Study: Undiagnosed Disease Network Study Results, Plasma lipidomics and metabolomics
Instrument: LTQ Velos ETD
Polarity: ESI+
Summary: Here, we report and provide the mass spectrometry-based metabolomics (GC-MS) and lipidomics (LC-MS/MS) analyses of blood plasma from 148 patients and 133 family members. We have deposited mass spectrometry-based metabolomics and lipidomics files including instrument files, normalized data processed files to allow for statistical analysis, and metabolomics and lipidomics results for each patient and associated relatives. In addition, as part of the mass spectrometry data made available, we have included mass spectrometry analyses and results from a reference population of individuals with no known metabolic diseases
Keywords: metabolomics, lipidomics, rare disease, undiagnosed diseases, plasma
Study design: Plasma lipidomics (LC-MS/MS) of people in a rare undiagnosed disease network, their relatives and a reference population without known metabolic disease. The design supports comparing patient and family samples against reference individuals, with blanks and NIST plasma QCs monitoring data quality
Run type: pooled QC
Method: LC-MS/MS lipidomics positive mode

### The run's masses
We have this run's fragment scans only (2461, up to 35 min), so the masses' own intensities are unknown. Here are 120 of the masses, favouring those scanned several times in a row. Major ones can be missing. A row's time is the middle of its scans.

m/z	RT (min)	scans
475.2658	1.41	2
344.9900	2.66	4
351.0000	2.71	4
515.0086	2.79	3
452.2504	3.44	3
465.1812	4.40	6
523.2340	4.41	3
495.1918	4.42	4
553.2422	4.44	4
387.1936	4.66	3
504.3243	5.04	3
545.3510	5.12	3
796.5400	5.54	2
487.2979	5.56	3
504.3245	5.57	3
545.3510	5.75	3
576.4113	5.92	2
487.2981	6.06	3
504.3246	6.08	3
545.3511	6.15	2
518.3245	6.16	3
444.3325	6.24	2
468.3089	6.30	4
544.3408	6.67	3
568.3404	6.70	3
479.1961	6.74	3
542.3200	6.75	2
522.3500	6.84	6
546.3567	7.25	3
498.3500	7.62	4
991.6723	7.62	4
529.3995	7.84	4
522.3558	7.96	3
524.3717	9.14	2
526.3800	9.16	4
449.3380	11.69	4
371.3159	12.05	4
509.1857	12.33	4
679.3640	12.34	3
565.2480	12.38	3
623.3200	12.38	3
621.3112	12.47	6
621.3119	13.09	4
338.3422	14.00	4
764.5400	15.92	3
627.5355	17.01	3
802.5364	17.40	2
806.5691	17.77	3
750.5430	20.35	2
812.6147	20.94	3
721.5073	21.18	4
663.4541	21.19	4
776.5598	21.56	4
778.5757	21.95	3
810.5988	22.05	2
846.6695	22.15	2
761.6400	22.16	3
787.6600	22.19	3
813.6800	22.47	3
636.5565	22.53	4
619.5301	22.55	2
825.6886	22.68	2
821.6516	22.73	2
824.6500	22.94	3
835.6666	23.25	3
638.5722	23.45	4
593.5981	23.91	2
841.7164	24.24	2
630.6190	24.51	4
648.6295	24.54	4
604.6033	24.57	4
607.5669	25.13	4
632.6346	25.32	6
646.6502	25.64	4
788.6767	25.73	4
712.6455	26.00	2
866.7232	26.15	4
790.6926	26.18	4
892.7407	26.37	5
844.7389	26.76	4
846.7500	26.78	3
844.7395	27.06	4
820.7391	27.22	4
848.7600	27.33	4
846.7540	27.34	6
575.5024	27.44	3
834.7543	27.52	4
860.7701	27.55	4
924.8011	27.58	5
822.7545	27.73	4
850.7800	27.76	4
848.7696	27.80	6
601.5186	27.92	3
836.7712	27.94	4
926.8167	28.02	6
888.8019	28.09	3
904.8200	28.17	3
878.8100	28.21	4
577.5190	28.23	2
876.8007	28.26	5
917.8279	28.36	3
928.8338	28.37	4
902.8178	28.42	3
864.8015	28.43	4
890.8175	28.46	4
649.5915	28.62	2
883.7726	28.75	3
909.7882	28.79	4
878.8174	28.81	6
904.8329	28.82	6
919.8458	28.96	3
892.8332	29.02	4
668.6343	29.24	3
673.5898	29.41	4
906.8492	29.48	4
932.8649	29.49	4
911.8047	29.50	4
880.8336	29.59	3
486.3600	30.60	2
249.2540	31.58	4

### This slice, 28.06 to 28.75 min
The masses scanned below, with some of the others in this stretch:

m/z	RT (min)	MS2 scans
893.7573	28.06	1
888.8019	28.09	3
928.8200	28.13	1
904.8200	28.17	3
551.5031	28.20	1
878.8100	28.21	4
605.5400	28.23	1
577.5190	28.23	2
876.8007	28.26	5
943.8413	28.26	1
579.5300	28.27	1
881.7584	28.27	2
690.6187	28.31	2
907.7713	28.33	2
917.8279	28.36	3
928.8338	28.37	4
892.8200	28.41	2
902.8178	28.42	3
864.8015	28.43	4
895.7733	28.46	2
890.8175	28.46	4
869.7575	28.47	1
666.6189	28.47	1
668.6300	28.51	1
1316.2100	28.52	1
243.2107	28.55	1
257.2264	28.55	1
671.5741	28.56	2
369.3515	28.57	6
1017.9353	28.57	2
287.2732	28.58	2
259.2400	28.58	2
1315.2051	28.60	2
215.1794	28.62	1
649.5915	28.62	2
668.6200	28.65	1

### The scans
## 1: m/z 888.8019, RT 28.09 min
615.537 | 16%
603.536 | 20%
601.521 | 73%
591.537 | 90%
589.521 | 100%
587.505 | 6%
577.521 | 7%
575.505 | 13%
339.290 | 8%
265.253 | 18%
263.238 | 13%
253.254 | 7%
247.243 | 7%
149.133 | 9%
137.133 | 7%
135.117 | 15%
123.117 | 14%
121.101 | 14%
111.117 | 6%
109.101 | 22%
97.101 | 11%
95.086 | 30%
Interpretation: [M+NH4]+ of TG 53:3, C56H102O6 (rule-based lipid annotation).
Peaks: 615.537: C40H71O4+ | 603.536: C39H71O4+ | 601.521: C39H69O4+ | 591.537: C38H71O4+ | 589.521: C38H69O4+ | 587.505: C38H67O4+ | 577.521: C37H69O4+ | 575.505: C37H67O4+ | 339.290: C21H39O3+ | 265.253: C18H33O+ | 263.238: C18H31O+ | 253.254: C17H33O+ | 247.243: C18H31+ | 149.133: C11H17+ | 137.133: C10H17+ | 135.117: C10H15+ | 123.117: C9H15+ | 121.101: C9H13+ | 111.117: C8H15+ | 109.101: C8H13+ | 97.101: C7H13+ | 95.086: C7H11+

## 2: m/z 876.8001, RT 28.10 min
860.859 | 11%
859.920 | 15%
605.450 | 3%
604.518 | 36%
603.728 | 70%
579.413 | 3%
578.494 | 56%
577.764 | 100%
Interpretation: Tentative composition C55H106NO6+. This scan alone may not settle the call.

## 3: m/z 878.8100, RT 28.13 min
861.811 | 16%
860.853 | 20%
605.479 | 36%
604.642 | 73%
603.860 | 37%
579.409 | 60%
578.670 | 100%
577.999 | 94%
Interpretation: Tentative composition C55H106NO6+. The selected precursor is its M+2 isotope peak.

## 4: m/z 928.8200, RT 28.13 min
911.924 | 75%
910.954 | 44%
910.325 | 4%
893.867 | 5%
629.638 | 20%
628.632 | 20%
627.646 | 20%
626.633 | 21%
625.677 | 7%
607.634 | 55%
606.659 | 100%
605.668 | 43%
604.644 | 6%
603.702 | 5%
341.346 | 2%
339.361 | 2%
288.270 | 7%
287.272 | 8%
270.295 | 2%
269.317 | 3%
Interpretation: Tentative composition C59H108NO6+. The selected precursor is its M+2 isotope peak.

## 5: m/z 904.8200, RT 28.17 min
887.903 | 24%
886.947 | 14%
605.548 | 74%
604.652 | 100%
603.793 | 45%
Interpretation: Tentative composition C57H108NO6+. The selected precursor is its M+2 isotope peak.

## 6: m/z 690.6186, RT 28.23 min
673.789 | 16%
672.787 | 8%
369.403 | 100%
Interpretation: Tentative composition C47H80NO2+. This scan alone may not settle the call. Some main peaks are unassigned, so the spectrum may be mixed.

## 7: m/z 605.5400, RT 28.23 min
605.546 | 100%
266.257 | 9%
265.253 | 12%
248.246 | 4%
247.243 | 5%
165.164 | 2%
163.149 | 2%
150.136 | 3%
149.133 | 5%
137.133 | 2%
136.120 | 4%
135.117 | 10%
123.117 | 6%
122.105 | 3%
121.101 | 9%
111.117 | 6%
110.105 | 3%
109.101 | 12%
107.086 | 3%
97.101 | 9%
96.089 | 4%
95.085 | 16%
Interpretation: Low-mass fragments fit 165.164 C12H21+, 163.149 C12H19+, 149.133 C11H17+, 137.133 C10H17+, 135.117 C10H15+, 123.117 C9H15+, 121.101 C9H13+, 111.117 C8H15+, 109.101 C8H13+, 107.086 C8H11+, 97.101 C7H13+, 95.085 C7H11+. No formula scored well. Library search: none.

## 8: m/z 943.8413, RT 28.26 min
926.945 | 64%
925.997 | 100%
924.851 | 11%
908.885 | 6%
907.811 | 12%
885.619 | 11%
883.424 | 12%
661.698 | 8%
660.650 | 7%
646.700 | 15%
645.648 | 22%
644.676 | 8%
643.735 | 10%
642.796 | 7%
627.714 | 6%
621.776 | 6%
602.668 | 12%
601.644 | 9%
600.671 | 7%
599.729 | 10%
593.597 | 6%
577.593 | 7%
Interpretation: Tentative composition C59H111N2O6+. This ion alone may not settle the call.

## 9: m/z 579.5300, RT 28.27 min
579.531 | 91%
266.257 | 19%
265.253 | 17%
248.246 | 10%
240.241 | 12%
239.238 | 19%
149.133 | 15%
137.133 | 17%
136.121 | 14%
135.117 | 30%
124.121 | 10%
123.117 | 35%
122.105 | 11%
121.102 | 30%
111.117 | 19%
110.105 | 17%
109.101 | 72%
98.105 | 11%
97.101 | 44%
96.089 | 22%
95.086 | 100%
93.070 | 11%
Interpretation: Low-mass fragments fit 149.133 C11H17+, 137.133 C10H17+, 135.117 C10H15+, 123.117 C9H15+, 121.102 C9H13+, 111.117 C8H15+, 109.101 C8H13+, 97.101 C7H13+, 95.086 C7H11+, 93.070 C7H9+. No formula scored well. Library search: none.

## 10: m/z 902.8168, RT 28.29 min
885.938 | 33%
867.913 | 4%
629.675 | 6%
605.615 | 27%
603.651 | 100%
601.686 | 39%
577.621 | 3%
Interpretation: The ion is C57H108NO6+. This scan alone may not settle the call.

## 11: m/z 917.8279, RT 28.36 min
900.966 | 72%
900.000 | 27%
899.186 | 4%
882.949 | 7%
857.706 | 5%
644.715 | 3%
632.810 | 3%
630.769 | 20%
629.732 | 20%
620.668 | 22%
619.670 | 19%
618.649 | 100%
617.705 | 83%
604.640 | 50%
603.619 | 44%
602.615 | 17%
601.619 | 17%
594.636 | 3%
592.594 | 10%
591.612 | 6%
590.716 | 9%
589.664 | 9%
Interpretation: The ion is C57H109N2O6+. This ion alone may not settle the call.

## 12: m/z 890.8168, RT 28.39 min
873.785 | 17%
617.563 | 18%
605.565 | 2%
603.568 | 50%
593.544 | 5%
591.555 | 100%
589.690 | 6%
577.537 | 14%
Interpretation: The ion is C56H108NO6+. This scan alone may not settle the call.

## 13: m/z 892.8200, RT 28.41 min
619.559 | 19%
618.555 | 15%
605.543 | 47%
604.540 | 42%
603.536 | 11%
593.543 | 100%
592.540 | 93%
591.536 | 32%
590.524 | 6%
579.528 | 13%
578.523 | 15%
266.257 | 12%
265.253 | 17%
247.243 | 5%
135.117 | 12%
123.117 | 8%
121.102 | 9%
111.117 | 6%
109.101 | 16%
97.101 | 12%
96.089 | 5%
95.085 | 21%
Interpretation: Tentative composition C56H108NO6+. The selected precursor is its M+2 isotope peak.

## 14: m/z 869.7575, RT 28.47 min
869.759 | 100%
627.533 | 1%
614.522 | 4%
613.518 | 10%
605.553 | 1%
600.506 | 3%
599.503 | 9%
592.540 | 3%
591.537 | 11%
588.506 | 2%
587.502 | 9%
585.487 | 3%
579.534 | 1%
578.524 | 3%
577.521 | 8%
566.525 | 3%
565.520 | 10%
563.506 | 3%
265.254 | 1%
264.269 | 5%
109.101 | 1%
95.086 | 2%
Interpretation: C54H102NaO6+; most likely C54H102O6 as [M+Na]+. No structure assigned. Likely class: Glycerolipids.
Peaks: 869.759: C54H102NaO6+ (precursor) | 627.533: C39H72NaO4+ | 613.518: C38H70NaO4+ | 605.553: C39H73O4+ | 599.503: C37H68NaO4+ | 591.537: C38H71O4+ | 585.487: C36H66NaO4+ | 577.521: C37H69O4+ | 565.520: C36H69O4+ | 563.506: C36H67O4+ | 265.254: C18H33O+ | 109.101: C8H13+ | 95.086: C7H11+

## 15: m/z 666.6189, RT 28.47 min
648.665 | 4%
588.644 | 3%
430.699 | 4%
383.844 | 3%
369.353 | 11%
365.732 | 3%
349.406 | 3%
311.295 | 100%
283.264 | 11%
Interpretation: C45H80NO2+; most likely C45H76O2 as [M+NH4]+. No structure assigned. Likely class: Steroids and steroid derivatives.
Peaks: 369.353: C27H45+ | 311.295: C20H39O2+ | 283.264: C18H35O2+

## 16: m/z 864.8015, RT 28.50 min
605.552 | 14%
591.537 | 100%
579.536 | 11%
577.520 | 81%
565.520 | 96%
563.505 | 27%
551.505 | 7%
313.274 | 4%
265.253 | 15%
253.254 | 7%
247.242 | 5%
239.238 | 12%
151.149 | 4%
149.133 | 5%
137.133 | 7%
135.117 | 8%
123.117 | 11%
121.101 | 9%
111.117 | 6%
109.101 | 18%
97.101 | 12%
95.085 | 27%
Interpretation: Appears at about the same time as scan 14, and the two masses fit one molecule, C54H102O6, as [M+Na]+ there and [M+NH4]+ here. [M+NH4]+ of TG 51:1, C54H102O6 (rule-based lipid annotation).
Peaks: 605.552: C39H73O4+ | 591.537: C38H71O4+ | 579.536: C37H71O4+ | 577.520: C37H69O4+ | 565.520: C36H69O4+ | 563.505: C36H67O4+ | 551.505: C35H67O4+ | 265.253: C18H33O+ | 253.254: C17H33O+ | 247.242: C18H31+ | 239.238: C16H31O+ | 151.149: C11H19+ | 149.133: C11H17+ | 137.133: C10H17+ | 135.117: C10H15+ | 123.117: C9H15+ | 121.101: C9H13+ | 111.117: C8H15+ | 109.101: C8H13+ | 97.101: C7H13+ | 95.085: C7H11+

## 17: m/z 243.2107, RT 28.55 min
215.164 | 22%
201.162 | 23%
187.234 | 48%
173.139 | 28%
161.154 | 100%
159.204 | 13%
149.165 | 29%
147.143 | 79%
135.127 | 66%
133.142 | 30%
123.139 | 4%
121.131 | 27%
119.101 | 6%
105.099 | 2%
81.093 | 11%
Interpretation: The ion is C18H27+. This scan alone may not settle the call. Some main peaks are unassigned, so the spectrum may be mixed.

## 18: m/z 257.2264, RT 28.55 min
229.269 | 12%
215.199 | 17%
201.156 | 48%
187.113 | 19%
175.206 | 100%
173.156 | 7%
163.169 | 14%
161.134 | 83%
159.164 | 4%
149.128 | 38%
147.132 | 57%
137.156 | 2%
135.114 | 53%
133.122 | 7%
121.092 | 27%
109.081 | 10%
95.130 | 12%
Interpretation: The ion is C19H29+. This scan alone may not settle the call. Some main peaks are unassigned, so the spectrum may be mixed.

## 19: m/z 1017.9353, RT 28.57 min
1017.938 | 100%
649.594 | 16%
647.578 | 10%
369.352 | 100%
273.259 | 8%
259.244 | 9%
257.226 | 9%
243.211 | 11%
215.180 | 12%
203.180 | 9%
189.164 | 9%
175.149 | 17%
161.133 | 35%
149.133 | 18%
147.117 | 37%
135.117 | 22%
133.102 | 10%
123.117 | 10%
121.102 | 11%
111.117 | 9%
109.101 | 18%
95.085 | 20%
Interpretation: Low-mass fragments fit 161.133 C12H17+, 149.133 C11H17+, 147.117 C11H15+, 135.117 C10H15+, 133.102 C10H13+, 123.117 C9H15+, 121.102 C9H13+, 111.117 C8H15+, 109.101 C8H13+, 95.085 C7H11+. No formula scored well. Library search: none.

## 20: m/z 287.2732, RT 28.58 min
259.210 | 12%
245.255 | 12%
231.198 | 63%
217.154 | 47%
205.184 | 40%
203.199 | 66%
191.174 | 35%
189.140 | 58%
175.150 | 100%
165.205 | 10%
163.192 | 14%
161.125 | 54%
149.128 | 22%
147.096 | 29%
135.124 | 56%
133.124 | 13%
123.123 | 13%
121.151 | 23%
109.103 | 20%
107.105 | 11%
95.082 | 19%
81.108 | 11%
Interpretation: The ion is C21H35+. This scan alone may not settle the call. Some main peaks are unassigned, so the spectrum may be mixed.

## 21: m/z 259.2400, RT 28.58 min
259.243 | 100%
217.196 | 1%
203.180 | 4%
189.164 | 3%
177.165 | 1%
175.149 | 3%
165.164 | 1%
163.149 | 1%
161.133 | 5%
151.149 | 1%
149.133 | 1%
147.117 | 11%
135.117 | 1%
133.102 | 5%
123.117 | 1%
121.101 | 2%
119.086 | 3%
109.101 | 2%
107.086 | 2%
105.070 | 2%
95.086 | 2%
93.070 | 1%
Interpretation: Low-mass fragments fit 165.164 C12H21+, 151.149 C11H19+, 123.117 C9H15+, 109.101 C8H13+, 95.086 C7H11+, 93.070 C7H9+. No formula scored well. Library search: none.

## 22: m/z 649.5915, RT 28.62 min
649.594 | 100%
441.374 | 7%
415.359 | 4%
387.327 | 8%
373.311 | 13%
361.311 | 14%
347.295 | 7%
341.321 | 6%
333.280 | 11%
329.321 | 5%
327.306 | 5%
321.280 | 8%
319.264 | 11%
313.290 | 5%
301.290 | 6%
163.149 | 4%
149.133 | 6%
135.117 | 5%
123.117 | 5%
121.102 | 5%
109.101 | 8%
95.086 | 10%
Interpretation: Tentatively the lipid CE 18:2 (C45H76O2, [M+H]+).
Peaks: 649.594: C45H77O2+ (precursor) | 441.374: C30H49O2+ | 415.359: C28H47O2+ | 387.327: C26H43O2+ | 373.311: C25H41O2+ | 361.311: C24H41O2+ | 347.295: C23H39O2+ | 341.321: C25H41+ | 333.280: C22H37O2+ | 329.321: C24H41+ | 327.306: C24H39+ | 321.280: C21H37O2+ | 319.264: C21H35O2+ | 313.290: C23H37+ | 301.290: C22H37+ | 163.149: C12H19+ | 149.133: C11H17+ | 135.117: C10H15+ | 123.117: C9H15+ | 121.102: C9H13+ | 109.101: C8H13+ | 95.086: C7H11+

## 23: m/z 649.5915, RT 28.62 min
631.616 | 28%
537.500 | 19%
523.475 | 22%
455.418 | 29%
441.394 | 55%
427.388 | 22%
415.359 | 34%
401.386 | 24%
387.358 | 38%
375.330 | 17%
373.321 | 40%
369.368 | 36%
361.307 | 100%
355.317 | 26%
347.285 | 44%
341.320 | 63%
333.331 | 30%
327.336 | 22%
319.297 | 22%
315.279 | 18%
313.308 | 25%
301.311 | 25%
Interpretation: Tentative composition C45H77O2+. This scan alone may not settle the call.

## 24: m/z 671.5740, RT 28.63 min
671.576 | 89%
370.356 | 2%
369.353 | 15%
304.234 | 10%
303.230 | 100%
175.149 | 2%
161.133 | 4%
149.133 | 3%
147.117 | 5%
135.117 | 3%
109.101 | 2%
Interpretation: Appears at about the same time as scan 22, and together they fit one molecule, C45H76O2, as [M+H]+ there and [M+Na]+ here. Tentatively the lipid CE 18:2 (C45H76O2, [M+Na]+).
Peaks: 671.576: C45H76NaO2+ (precursor) | 369.353: C27H45+ | 303.230: C18H32NaO2+ | 161.133: C12H17+ | 147.117: C11H15+

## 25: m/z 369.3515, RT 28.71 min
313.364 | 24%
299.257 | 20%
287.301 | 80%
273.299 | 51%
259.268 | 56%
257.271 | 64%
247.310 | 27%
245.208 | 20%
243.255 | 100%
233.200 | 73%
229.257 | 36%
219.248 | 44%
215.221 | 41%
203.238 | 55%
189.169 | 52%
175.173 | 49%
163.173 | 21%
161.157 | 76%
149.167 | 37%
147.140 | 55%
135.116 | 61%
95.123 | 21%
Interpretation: Tentative composition C27H45+. This scan alone may not settle the call. Some main peaks are unassigned, so the spectrum may be mixed.

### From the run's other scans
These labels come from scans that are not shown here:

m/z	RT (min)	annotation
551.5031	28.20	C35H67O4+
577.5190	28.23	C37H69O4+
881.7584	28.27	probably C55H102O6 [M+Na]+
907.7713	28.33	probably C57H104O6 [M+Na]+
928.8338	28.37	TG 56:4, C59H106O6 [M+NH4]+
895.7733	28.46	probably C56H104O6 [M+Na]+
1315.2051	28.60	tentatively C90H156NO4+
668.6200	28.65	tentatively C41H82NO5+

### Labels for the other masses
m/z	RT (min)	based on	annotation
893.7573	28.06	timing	probably [M+Na]+ of the molecule that gives 888.8019 (TG 53:3)
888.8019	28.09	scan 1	TG 53:3, C56H102O6 [M+NH4]+
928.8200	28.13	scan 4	perhaps an isotope peak of C59H108NO6+
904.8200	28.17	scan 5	perhaps an isotope peak of C57H108NO6+
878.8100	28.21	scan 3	perhaps an isotope peak of C55H106NO6+
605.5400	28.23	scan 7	unknown
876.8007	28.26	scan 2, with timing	probably [M+NH4]+ of the molecule that gives 881.7584 (C55H102O6)
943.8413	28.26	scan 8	tentatively C59H111N2O6+
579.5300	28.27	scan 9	unknown
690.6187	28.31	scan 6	tentatively C47H80NO2+ (the spectrum may be mixed)
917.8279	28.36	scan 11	probably C57H109N2O6+
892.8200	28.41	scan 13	perhaps an isotope peak of C56H108NO6+
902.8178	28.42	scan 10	probably C57H108NO6+
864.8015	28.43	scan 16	TG 51:1, C54H102O6 [M+NH4]+
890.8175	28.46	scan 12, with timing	probably [M+NH4]+ of the molecule that gives 895.7733 (C56H104O6)
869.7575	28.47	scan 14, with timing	probably [M+Na]+ of the molecule that gives 864.8015 (TG 51:1)
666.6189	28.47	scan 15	probably C45H76O2 [M+NH4]+
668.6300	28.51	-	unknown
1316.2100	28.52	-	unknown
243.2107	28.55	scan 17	probably C18H27+ (the spectrum may be mixed)
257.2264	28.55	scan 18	probably C19H29+ (the spectrum may be mixed)
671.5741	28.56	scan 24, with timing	probably [M+Na]+ of the molecule that gives 649.5915 (tentatively CE 18:2)
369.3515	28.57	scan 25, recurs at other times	tentatively C27H45+ (the spectrum may be mixed) (perhaps background, or a peak's tail)
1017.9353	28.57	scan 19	unknown
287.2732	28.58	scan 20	probably C21H35+ (the spectrum may be mixed)
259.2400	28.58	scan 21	unknown
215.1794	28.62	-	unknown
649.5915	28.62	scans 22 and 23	tentatively CE 18:2, C45H76O2 [M+H]+

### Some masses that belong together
- At 28.09 min, 2 masses probably come from one molecule, TG 53:3 (C56H102O6): 888.8019 [M+NH4]+ and 893.7573 [M+Na]+.
- At 28.27 min, 2 masses probably come from one molecule, C55H102O6: 881.7584 [M+Na]+ and 876.8007 [M+NH4]+.
- At 28.43 min, 2 masses probably come from one molecule, TG 51:1 (C54H102O6): 864.8015 [M+NH4]+ and 869.7575 [M+Na]+.
- At 28.46 min, 2 masses probably come from one molecule, C56H104O6: 895.7733 [M+Na]+ and 890.8175 [M+NH4]+.
- At 28.62 min, 2 masses probably come from one molecule, tentatively CE 18:2 (C45H76O2): 649.5915 [M+H]+ and 671.5741 [M+Na]+.